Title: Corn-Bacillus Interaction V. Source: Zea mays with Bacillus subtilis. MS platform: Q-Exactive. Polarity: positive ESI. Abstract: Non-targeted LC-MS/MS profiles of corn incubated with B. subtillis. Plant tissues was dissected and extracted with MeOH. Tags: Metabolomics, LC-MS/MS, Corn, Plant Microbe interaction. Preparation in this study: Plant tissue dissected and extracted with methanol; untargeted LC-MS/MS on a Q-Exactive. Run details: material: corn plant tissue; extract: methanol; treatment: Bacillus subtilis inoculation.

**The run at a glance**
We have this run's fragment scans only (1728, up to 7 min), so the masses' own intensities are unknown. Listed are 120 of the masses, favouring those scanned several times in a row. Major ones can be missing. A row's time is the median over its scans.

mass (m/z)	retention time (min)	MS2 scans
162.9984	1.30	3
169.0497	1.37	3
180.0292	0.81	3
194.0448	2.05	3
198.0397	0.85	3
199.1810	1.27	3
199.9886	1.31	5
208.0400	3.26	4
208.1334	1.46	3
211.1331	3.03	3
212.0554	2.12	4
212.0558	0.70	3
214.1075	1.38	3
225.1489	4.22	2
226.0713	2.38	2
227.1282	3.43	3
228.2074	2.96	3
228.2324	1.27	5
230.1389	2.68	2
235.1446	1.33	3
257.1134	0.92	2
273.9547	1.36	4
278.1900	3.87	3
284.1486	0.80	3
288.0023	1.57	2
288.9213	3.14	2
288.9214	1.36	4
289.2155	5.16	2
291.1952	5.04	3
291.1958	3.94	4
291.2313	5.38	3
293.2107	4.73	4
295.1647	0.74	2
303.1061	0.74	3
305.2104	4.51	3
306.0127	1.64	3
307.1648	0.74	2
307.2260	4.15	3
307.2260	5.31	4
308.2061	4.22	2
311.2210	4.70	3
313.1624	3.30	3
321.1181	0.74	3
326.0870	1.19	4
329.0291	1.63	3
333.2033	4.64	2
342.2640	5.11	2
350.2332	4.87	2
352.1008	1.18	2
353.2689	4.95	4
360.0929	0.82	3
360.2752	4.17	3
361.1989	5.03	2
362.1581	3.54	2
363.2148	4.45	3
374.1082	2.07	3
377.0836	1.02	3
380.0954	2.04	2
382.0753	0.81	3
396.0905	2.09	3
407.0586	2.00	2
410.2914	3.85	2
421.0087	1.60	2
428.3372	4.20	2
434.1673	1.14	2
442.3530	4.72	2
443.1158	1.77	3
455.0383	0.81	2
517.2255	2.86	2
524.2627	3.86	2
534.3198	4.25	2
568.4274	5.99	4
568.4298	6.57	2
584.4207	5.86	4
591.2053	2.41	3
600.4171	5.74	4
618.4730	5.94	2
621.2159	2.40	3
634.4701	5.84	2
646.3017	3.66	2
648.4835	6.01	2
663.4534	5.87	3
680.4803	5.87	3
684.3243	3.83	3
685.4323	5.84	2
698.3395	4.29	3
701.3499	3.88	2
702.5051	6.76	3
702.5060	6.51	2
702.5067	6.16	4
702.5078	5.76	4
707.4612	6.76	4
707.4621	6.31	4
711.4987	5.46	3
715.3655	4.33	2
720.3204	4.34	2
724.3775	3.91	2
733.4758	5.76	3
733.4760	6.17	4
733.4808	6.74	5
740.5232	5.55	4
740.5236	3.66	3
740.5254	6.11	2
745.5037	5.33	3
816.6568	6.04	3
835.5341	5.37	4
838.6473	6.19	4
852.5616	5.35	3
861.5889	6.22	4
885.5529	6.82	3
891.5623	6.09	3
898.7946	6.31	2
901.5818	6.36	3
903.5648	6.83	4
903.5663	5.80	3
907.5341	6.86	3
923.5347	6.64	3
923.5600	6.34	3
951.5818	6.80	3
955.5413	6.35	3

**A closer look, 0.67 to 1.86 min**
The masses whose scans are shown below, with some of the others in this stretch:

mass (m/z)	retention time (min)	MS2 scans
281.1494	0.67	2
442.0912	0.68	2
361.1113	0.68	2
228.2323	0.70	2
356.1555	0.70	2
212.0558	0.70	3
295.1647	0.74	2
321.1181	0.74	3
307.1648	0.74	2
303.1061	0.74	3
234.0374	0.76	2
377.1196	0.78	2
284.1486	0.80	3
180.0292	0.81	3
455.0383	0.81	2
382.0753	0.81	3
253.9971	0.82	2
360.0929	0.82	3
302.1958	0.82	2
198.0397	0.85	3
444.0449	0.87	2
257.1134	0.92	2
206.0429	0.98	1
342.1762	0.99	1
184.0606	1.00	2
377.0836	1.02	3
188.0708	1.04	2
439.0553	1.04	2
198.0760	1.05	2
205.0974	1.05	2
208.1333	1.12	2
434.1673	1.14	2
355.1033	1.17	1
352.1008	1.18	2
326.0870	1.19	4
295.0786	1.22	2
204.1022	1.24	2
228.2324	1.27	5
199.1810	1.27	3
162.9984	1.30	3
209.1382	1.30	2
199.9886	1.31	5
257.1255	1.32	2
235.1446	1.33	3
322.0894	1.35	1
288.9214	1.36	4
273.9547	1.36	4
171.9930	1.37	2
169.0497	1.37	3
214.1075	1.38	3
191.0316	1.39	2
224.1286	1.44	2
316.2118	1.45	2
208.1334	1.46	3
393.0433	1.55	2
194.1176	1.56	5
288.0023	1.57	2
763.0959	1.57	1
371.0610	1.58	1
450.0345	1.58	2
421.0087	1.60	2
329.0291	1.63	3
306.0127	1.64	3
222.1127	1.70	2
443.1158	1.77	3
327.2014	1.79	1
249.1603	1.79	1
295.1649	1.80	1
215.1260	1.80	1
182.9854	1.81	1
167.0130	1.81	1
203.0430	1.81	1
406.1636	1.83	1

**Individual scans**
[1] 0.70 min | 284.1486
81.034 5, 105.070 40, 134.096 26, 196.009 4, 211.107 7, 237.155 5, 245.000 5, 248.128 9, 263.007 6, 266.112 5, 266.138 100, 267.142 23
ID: Likely formula C14H21NO5 ([M+H]+, ion C14H22NO5+).
Peak assignments:
  81.034 C5H5O+
  105.070 C8H9+
  134.096 C9H12N+
  248.128 C14H18NO3+ loss of 2 H2O
  266.138 C14H20NO4+ loss of H2O
Chance of each structure for C14H21NO5 [M+H]+:
  3,4,5,6-tetrahydroxy-2-(2-phenylethylamino)hexanal, O=CC(NCCc1ccccc1)C(O)C(O)C(O)CO, p=0.14
  OCC1OC(O)(CNCCc2ccccc2)C(O)C1O (in silico), p=0.05
  OC1COC(O)(CNCCc2ccccc2)C(O)C1O (in silico), p=0.05
  OCC1(O)OC(CNCCc2ccccc2)C(O)C1O, p=0.03
  none of these, p=0.73

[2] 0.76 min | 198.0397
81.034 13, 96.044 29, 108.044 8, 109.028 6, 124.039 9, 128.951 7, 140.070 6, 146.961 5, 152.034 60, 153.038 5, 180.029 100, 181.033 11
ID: Composition C8H8NO5+; not identified further.
Peak assignments:
  81.034 C5H5O+
  96.044 C5H6NO+
  108.044 C6H6NO+ loss of C2H2O4
  109.028 C6H5O2+ loss of C2H3NO3
  124.039 C6H6NO2+ loss of C2H2O3
  152.034 C7H6NO3+ loss of CH2O2
  180.029 C8H6NO4+ loss of H2O

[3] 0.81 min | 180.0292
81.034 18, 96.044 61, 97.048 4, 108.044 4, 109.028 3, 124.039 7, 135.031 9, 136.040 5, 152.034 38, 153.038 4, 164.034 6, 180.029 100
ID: Composition C8H6NO4+; not identified further.
Peak assignments:
  81.034 C5H5O+ loss of C3HNO3
  96.044 C5H6NO+ loss of C3O3
  108.044 C6H6NO+ loss of C2O3
  109.028 C6H5O2+ loss of C2HNO2
  124.039 C6H6NO2+ loss of C2O2
  135.031 C7H5NO2+•
  136.040 C7H6NO2+ loss of CO2
  152.034 C7H6NO3+ loss of CO
  180.029 precursor
Chance of each structure for C8H5NO4 [M+H]+:
  7-hydroxy-4H-1,4-benzoxazine-2,3-dione, O=c1[nH]c2ccc(O)cc2oc1=O, p=0.28
  none of these, p=0.72

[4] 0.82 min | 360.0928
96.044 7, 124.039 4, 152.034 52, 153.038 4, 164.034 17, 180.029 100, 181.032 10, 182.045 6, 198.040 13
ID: [M+H]+ of C14H17NO10; a weak lead is TRIBOA-glucoside, O=C1C(OC2OC(CO)C(O)C(O)C2O)Oc2cc(O)ccc2N1O or something close to it.
Peak assignments:
  96.044 C5H6NO+
  124.039 C6H6NO2+
  152.034 C7H6NO3+
  164.034 C8H6NO3+
  180.029 C8H6NO4+
  182.045 C8H8NO4+
  198.040 C8H8NO5+

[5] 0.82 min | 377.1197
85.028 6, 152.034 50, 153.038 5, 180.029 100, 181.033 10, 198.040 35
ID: Elutes with scan 4, and together they fit one molecule, C14H17NO10, as [M+H]+ there and [M+NH4]+ here. That would make the ion C14H21N2O10+.
Peak assignments:
  85.028 C4H5O2+
  152.034 C7H6NO3+
  180.029 C8H6NO4+
  198.040 C8H8NO5+

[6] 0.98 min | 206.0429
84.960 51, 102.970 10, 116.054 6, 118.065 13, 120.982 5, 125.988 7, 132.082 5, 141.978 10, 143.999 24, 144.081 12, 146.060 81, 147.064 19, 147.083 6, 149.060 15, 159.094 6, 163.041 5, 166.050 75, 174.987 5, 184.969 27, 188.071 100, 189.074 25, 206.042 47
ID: Tentative composition C8H9NNaO4+. This ion alone may not settle the call. Much of the strong signal is not assigned to this ion.

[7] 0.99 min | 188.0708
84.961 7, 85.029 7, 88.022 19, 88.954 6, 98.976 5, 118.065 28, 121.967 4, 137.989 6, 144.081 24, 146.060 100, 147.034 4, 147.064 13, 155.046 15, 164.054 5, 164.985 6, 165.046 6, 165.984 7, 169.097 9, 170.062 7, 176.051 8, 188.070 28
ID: Composition C11H10NO2+; not identified further.
Peak assignments:
  85.029 C4H5O2+
  118.065 C8H8N+ loss of C3H2O2
  144.081 C10H10N+ loss of CO2
  146.060 C9H8NO+ loss of C2H2O
  188.070 precursor

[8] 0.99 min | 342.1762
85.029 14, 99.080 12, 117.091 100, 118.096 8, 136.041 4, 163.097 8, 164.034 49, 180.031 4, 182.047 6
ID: Composition C13H28NO9+; not identified further. Likely class: Fatty Acyls.
Peak assignments:
  85.029 C4H5O2+
  99.080 C6H11O+
  117.091 C6H13O2+
  163.097 C7H15O4+
  164.034 C8H6NO3+

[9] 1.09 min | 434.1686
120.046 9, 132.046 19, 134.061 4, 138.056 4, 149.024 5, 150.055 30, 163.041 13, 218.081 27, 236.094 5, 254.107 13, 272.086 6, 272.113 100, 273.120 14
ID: Likely formula C18H27NO11 ([M+H]+, ion C18H28NO11+).
Peak assignments:
  138.056 C7H8NO2+
  150.055 C8H8NO2+
  218.081 C12H12NO3+
  272.113 C12H18NO6+
  273.120 C12H19NO6+•
Chance of each structure for C18H27NO11 [M+H]+:
  O=C(O)c1ccccc1NCC(O)C(OC1OC(CO)C(O)C(O)C1O)C(O)CO (in silico), p=0.11
  O=C(O)c1ccccc1NCC(O)C(O)C(O)COC1OC(CO)C(O)C(O)C1O (in silico), p=0.06
  O=C(O)c1ccccc1NCC(O)C(O)C(CO)OC1OC(CO)C(O)C(O)C1O (in silico), p=0.03
  none of these, p=0.80

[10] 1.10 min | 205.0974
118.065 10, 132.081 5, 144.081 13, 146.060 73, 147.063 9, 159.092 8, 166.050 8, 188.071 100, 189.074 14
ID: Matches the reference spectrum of Tryptophan. Formula C11H12N2O2, ion [M+H]+, structure NC(Cc1c[nH]c2ccccc12)C(=O)O. Alternative with the same formula: O=C(O)CNCc1c[nH]c2ccccc12. Class: Indoles and derivatives.
Peak assignments:
  118.065 C8H8N+ loss of C3H5NO2
  132.081 C9H10N+ loss of C2H3NO2
  144.081 C10H10N+ loss of CH3NO2
  146.060 C9H8NO+ loss of C2H5NO
  159.092 C10H11N2+ loss of CH2O2
  188.071 C11H10NO2+ loss of NH3

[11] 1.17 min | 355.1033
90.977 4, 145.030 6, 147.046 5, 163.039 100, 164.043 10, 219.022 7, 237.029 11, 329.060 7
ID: Level 2: Chlorogenic Acid | C16H18O9 | [M+H]+ | O=C(C=Cc1ccc(O)c(O)c1)OC1CC(O)(C(=O)O)CC(O)C1O Ambiguous: Cryptochlorogenic acid (O=C(C=Cc1ccc(O)c(O)c1)OC1C(O)CC(O)(C(=O)O)CC1O) fits too. Belongs to Organooxygen compounds.
Peak assignments:
  163.039 C9H7O3+

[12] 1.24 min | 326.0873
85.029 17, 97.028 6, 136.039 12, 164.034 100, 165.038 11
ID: Likely formula C14H15NO8 ([M+H]+, ion C14H16NO8+).
Peak assignments:
  85.029 C4H5O2+
  97.028 C5H5O2+
  136.039 C7H6NO2+
  164.034 C8H6NO3+
Chance of each structure:
  DIBOA + O-Hex, O=C1C(OC2OC(CO)C(O)C(O)C2O)Oc2ccccc2N1O as [M+H-H2O]+, p=0.06
  O=C1Nc2c(OC3OC(CO)C(O)C(O)C3O)cccc2C1=O as [M+H]+ (in silico), p=0.04
  O=C1Nc2ccc(OC3OC(CO)C(O)C(O)C3O)cc2C1=O as [M+H]+ (in silico), p=0.03
  none of these, p=0.87

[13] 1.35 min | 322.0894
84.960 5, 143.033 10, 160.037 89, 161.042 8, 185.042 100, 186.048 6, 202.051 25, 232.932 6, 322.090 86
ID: Likely formula C13H17NO7 ([M+Na]+, ion C13H17NNaO7+).
Peak assignments:
  160.037 C7H7NNaO2+
  185.042 C6H10NaO5+
  202.051 C11H8NO3+
  322.090 precursor
Chance of each structure for C13H17NO7 [M+Na]+:
  anthraniloyl-O-glucose, Nc1ccccc1C(=O)OC1OC(CO)C(O)C(O)C1O, p=0.36
  O=C(O)c1ccccc1NC1OC(CO)C(O)C(O)C1O, p=0.07
  none of these, p=0.57

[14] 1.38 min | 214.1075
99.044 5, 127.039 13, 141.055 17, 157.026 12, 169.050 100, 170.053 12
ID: Composition C10H16NO4+; not identified further.
Peak assignments:
  99.044 C5H7O2+
  127.039 C6H7O3+ loss of C4H9NO
  141.055 C7H9O3+ loss of C3H7NO
  169.050 C8H9O4+ loss of C2H7N
Chance of each structure for C10H12O4 [M+NH4]+:
  Maltyl isobutyrate, Cc1occc(=O)c1OC(=O)C(C)C, p=0.22
  none of these, p=0.78

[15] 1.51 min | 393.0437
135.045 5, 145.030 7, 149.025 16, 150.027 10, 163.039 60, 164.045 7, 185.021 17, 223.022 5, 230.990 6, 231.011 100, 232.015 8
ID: [M+Na]+ of C15H14O11; best candidate, uncertain: 2-O-Caffeoylhydroxycitric acid, O=C(O)CC(O)(C(=O)O)C(OC(=O)C=Cc1ccc(O)c(O)c1)C(=O)O.
Peak assignments:
  163.039 C9H7O3+
  185.021 C9H6NaO3+
  223.022 C8H8NaO6+
  231.011 C6H8NaO8+
Chance of each structure for C15H14O11 [M+Na]+:
  2-O-Caffeoylhydroxycitric acid, O=C(O)CC(O)(C(=O)O)C(OC(=O)C=Cc1ccc(O)c(O)c1)C(=O)O, p=0.59
  none of these, p=0.41

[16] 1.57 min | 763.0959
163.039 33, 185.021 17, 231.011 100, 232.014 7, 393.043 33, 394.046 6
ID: Appears at about the same time as scan 15, and together they fit one molecule, C15H14O11, as [M+Na]+ there and [2M+Na]+ here. The ion is then C30H28NaO22+.
Peak assignments:
  163.039 C9H7O3+
  185.021 C9H6NaO3+
  231.011 C6H8NaO8+

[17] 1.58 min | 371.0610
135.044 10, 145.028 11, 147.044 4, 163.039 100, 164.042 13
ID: Comes out with scan 15, and together they fit one molecule, C15H14O11, as [M+Na]+ there and [M+H]+ here. That would make the ion C15H15O11+.
Peak assignments:
  135.044 C8H7O2+
  145.028 C9H5O2+
  147.044 C9H7O2+
  163.039 C9H7O3+
Chance of each structure for C15H14O11 [M+H]+:
  2-O-Caffeoylhydroxycitric acid, O=C(O)CC(O)(C(=O)O)C(OC(=O)C=Cc1ccc(O)c(O)c1)C(=O)O, p=0.17
  none of these, p=0.83

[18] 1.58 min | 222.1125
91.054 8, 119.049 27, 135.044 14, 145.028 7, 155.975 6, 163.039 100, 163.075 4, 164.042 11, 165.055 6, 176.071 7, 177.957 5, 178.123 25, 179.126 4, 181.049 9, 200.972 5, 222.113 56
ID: Composition C12H16NO3+; not identified further.
Peak assignments:
  91.054 C7H7+
  119.049 C8H7O+
  135.044 C8H7O2+ loss of C4H9NO
  145.028 C9H5O2+
  163.039 C9H7O3+ loss of C3H9N
  163.075 C10H11O2+ loss of C2H5NO
  165.055 C9H9O3+ loss of C3H7N
  176.071 C10H10NO2+ loss of C2H6O
  178.123 C11H16NO+ loss of CO2
  222.113 precursor

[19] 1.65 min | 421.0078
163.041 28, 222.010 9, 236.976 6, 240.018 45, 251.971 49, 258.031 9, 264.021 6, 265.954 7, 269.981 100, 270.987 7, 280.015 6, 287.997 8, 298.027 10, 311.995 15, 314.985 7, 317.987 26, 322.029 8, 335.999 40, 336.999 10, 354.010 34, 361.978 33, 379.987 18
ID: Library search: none. Tentative formulas, best first: C18H8F3N2O5S+ 0.85. The first would be C18H7F3N2O5S as [M+H]+.

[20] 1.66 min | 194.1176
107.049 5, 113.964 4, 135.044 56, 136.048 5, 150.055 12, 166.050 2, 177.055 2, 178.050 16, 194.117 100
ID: Composition C11H16NO2+; not identified further.
Peak assignments:
  107.049 C7H7O+ loss of C4H9NO
  135.044 C8H7O2+ loss of C3H9N
  150.055 C8H8NO2+ loss of C3H8
  194.117 precursor

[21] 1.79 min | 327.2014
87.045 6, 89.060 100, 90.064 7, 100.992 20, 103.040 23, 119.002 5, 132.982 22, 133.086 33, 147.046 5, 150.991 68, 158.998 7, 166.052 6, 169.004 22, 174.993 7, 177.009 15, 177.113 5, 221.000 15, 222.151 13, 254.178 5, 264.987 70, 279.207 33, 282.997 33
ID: heptaethylene glycol, OCCOCCOCCOCCOCCOCCOCCO or a close isomer (C14H30O8, [M+H]+). Much of the strong signal is not assigned to this ion.

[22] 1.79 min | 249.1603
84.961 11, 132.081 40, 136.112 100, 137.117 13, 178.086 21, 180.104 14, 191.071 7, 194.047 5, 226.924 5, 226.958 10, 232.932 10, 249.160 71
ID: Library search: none. Tentative formulas, best first: C14H21N2O2+ 0.13. Small ions: 136.112 C9H14N+, 132.081 C9H10N+.

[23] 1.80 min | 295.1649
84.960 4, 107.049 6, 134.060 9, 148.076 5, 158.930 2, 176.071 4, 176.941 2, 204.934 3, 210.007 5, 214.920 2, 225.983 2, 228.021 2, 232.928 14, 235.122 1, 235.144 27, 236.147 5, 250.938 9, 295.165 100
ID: [M+H]+ of C15H22N2O4; a weak lead is H-Tyr-Leu-OH, CC(C)CC(NC(=O)C(N)Cc1ccc(O)cc1)C(=O)O or something close to it. Likely class: Carboxylic acids and derivatives. This scan alone may not settle the call.
Peak assignments:
  107.049 C7H7O+
  134.060 C8H8NO+
  148.076 C9H10NO+
  176.071 C10H10NO2+
  235.144 C13H19N2O2+ loss of C2H4O2
  295.165 precursor
Chance of each structure for C15H22N2O4 [M+H]+:
  H-Tyr-Leu-OH, CC(C)CC(NC(=O)C(N)Cc1ccc(O)cc1)C(=O)O, p=0.05
  H-Tyr-Ile-OH, CCC(C)C(NC(=O)C(N)Cc1ccc(O)cc1)C(=O)O, p=0.05
  CCCCC(NC(=O)C(N)Cc1ccc(O)cc1)C(=O)O, p=0.03
  none of these, p=0.87

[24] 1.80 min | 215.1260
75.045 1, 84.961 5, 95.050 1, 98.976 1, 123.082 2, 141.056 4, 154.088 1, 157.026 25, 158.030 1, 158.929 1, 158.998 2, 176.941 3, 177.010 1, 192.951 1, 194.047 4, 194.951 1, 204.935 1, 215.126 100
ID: Tentative composition C9H20NaO4+. This ion alone may not settle the call.

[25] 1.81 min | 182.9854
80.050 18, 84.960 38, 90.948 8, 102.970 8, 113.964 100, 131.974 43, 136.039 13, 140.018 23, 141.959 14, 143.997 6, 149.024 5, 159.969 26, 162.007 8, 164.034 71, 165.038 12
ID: Likely inorganic or metal-containing ion.

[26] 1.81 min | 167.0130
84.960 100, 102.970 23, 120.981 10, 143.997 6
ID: Likely inorganic or metal-containing ion.

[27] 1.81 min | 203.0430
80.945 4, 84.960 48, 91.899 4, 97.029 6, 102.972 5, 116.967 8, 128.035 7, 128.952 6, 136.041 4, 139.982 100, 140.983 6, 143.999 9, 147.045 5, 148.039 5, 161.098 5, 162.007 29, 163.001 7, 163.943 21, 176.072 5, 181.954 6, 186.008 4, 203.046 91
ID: Likely inorganic or metal-containing ion.

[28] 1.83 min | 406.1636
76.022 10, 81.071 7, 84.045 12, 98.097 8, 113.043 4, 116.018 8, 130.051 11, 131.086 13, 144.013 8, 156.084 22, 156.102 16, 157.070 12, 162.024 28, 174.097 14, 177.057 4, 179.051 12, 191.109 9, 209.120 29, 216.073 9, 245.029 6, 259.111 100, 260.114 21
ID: Likely formula C16H27N3O7S ([M+H]+, ion C16H28N3O7S+). Likely class: Carboxylic acids and derivatives. This scan alone may not settle the call.
Peak assignments:
  76.022 C2H6NS+
  81.071 C6H9+
  84.045 C4H6NO+
  98.097 C6H12N+
  113.043 C6H9S+
  130.051 C8H6N2+•
  131.086 C10H11+
  156.084 C8H14NS+
  156.102 C8H14NO2+
  162.024 C8H6N2S+•
  179.051 C8H9N3S+•
  191.109 C9H19O2S+
  209.120 C9H21O3S+
  259.111 C11H19N2O3S+
Chance of each structure for C16H27N3O7S [M+H]+:
  CCCC(CC=O)SCC(NC(=O)CCC(N)C(=O)O)C(=O)NCC(=O)O, p=0.30
  none of these, p=0.70

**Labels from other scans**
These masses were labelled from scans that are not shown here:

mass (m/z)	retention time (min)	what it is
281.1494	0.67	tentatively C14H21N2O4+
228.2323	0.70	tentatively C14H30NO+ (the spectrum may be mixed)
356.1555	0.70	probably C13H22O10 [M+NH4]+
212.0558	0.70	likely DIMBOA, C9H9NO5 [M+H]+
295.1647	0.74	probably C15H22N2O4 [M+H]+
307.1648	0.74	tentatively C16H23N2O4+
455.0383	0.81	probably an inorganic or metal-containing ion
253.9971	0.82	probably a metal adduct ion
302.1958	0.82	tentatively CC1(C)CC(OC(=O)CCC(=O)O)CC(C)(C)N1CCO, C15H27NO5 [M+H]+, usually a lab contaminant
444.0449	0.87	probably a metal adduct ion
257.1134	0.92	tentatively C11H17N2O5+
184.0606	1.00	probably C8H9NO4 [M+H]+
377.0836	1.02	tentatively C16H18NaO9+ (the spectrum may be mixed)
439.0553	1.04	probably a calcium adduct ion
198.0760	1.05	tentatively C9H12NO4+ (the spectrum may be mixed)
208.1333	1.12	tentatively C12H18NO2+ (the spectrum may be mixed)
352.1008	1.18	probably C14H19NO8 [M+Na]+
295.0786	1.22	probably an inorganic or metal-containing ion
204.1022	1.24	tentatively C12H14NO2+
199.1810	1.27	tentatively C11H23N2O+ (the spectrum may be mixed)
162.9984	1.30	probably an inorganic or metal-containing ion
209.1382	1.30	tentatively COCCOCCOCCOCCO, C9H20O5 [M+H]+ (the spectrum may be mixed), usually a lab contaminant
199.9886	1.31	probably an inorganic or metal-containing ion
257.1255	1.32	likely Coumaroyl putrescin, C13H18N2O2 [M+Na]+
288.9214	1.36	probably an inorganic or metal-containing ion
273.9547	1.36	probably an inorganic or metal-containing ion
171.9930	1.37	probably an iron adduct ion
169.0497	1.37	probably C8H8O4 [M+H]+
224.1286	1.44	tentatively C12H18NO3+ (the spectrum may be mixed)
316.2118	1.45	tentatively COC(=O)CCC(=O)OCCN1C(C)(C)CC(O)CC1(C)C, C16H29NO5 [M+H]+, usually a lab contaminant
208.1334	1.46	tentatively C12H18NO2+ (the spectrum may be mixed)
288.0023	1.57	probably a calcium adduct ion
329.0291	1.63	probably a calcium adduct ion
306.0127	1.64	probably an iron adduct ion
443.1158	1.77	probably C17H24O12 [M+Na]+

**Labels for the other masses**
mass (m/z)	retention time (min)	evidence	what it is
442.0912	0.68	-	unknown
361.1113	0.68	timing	probably [M+Na]+ of the molecule that gives 356.1555 (C13H22O10)
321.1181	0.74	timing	probably [M+H-H2O]+ of the molecule that gives 356.1555 (C13H22O10)
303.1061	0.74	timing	probably [M+H-2H2O]+ of the molecule that gives 356.1555 (C13H22O10)
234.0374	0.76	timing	probably [M+Na]+ of the molecule that gives 212.0558 (likely DIMBOA)
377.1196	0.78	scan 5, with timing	probably [M+NH4]+ of the molecule that gives 360.0929 (tentatively TRIBOA-glucoside or an isomer)
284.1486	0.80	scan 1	probably C14H21NO5 [M+H]+
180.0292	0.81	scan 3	C8H6NO4+
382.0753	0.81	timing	probably [M+Na]+ of the molecule that gives 360.0929 (tentatively TRIBOA-glucoside or an isomer)
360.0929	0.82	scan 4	tentatively TRIBOA-glucoside or an isomer, C14H17NO10 [M+H]+
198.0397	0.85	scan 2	C8H8NO5+
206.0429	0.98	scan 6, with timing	probably [M+Na]+ of the molecule that gives 184.0606 (C8H9NO4)
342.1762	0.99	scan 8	C13H28NO9+
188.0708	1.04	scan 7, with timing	probably [M+H-NH3]+ of the molecule that gives 205.0974 (putatively Tryptophan or an isomer)
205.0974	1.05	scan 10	putatively Tryptophan or an isomer, C11H12N2O2 [M+H]+
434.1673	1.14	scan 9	probably C18H27NO11 [M+H]+
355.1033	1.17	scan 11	putatively Chlorogenic Acid or an isomer, C16H18O9 [M+H]+
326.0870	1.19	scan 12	probably C14H15NO8 [M+H]+
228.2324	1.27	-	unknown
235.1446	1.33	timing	probably [M+H]+ of the molecule that gives 257.1255 (likely Coumaroyl putrescin)
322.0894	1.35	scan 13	probably C13H17NO7 [M+Na]+
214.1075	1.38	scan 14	C10H16NO4+
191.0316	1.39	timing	probably [M+Na]+ of the molecule that gives 169.0497 (C8H8O4)
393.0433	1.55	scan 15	tentatively 2-O-Caffeoylhydroxycitric acid, C15H14O11 [M+Na]+
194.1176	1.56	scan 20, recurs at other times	C11H16NO2+ (perhaps background, or a peak's tail)
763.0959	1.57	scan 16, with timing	probably [2M+Na]+ of the molecule that gives 393.0433 (tentatively 2-O-Caffeoylhydroxycitric acid)
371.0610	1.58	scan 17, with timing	probably [M+H]+ of the molecule that gives 393.0433 (tentatively 2-O-Caffeoylhydroxycitric acid)
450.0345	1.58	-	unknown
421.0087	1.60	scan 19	unknown
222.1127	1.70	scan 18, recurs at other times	C12H16NO3+ (perhaps background, or a peak's tail)
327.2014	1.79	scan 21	likely heptaethylene glycol or an isomer, C14H30O8 [M+H]+ (the spectrum may be mixed), usually a lab contaminant
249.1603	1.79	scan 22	unknown
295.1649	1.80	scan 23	tentatively H-Tyr-Leu-OH or an isomer, C15H22N2O4 [M+H]+
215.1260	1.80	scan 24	tentatively C9H20NaO4+
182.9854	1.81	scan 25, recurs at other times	probably an inorganic or metal-containing ion (perhaps background, or a peak's tail)
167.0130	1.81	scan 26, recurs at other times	probably an inorganic or metal-containing ion (perhaps background, or a peak's tail)
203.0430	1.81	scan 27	probably an inorganic or metal-containing ion
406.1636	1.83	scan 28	probably C16H27N3O7S [M+H]+

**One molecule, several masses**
- At 0.70 min, 4 masses probably come from one molecule, C13H22O10: 356.1555 [M+NH4]+, 361.1113 [M+Na]+, 321.1181 [M+H-H2O]+ and 303.1061 [M+H-2H2O]+.
- At 0.70 min, 2 masses probably come from one molecule, likely DIMBOA (C9H9NO5): 212.0558 [M+H]+ and 234.0374 [M+Na]+.
- At 0.82 min, 3 masses probably come from one molecule, tentatively TRIBOA-glucoside or an isomer (C14H17NO10): 360.0929 [M+H]+, 382.0753 [M+Na]+ and 377.1196 [M+NH4]+.
- At 1.00 min, 2 masses probably come from one molecule, C8H9NO4: 184.0606 [M+H]+ and 206.0429 [M+Na]+.
- At 1.05 min, 2 masses probably come from one molecule, putatively Tryptophan or an isomer (C11H12N2O2): 205.0974 [M+H]+ and 188.0708 [M+H-NH3]+.
- At 1.32 min, 2 masses probably come from one molecule, likely Coumaroyl putrescin (C13H18N2O2): 257.1255 [M+Na]+ and 235.1446 [M+H]+.
- At 1.37 min, 2 masses probably come from one molecule, C8H8O4: 169.0497 [M+H]+ and 191.0316 [M+Na]+.
- At 1.55 min, 3 masses probably come from one molecule, tentatively 2-O-Caffeoylhydroxycitric acid (C15H14O11): 393.0433 [M+Na]+, 371.0610 [M+H]+ and 763.0959 [2M+Na]+.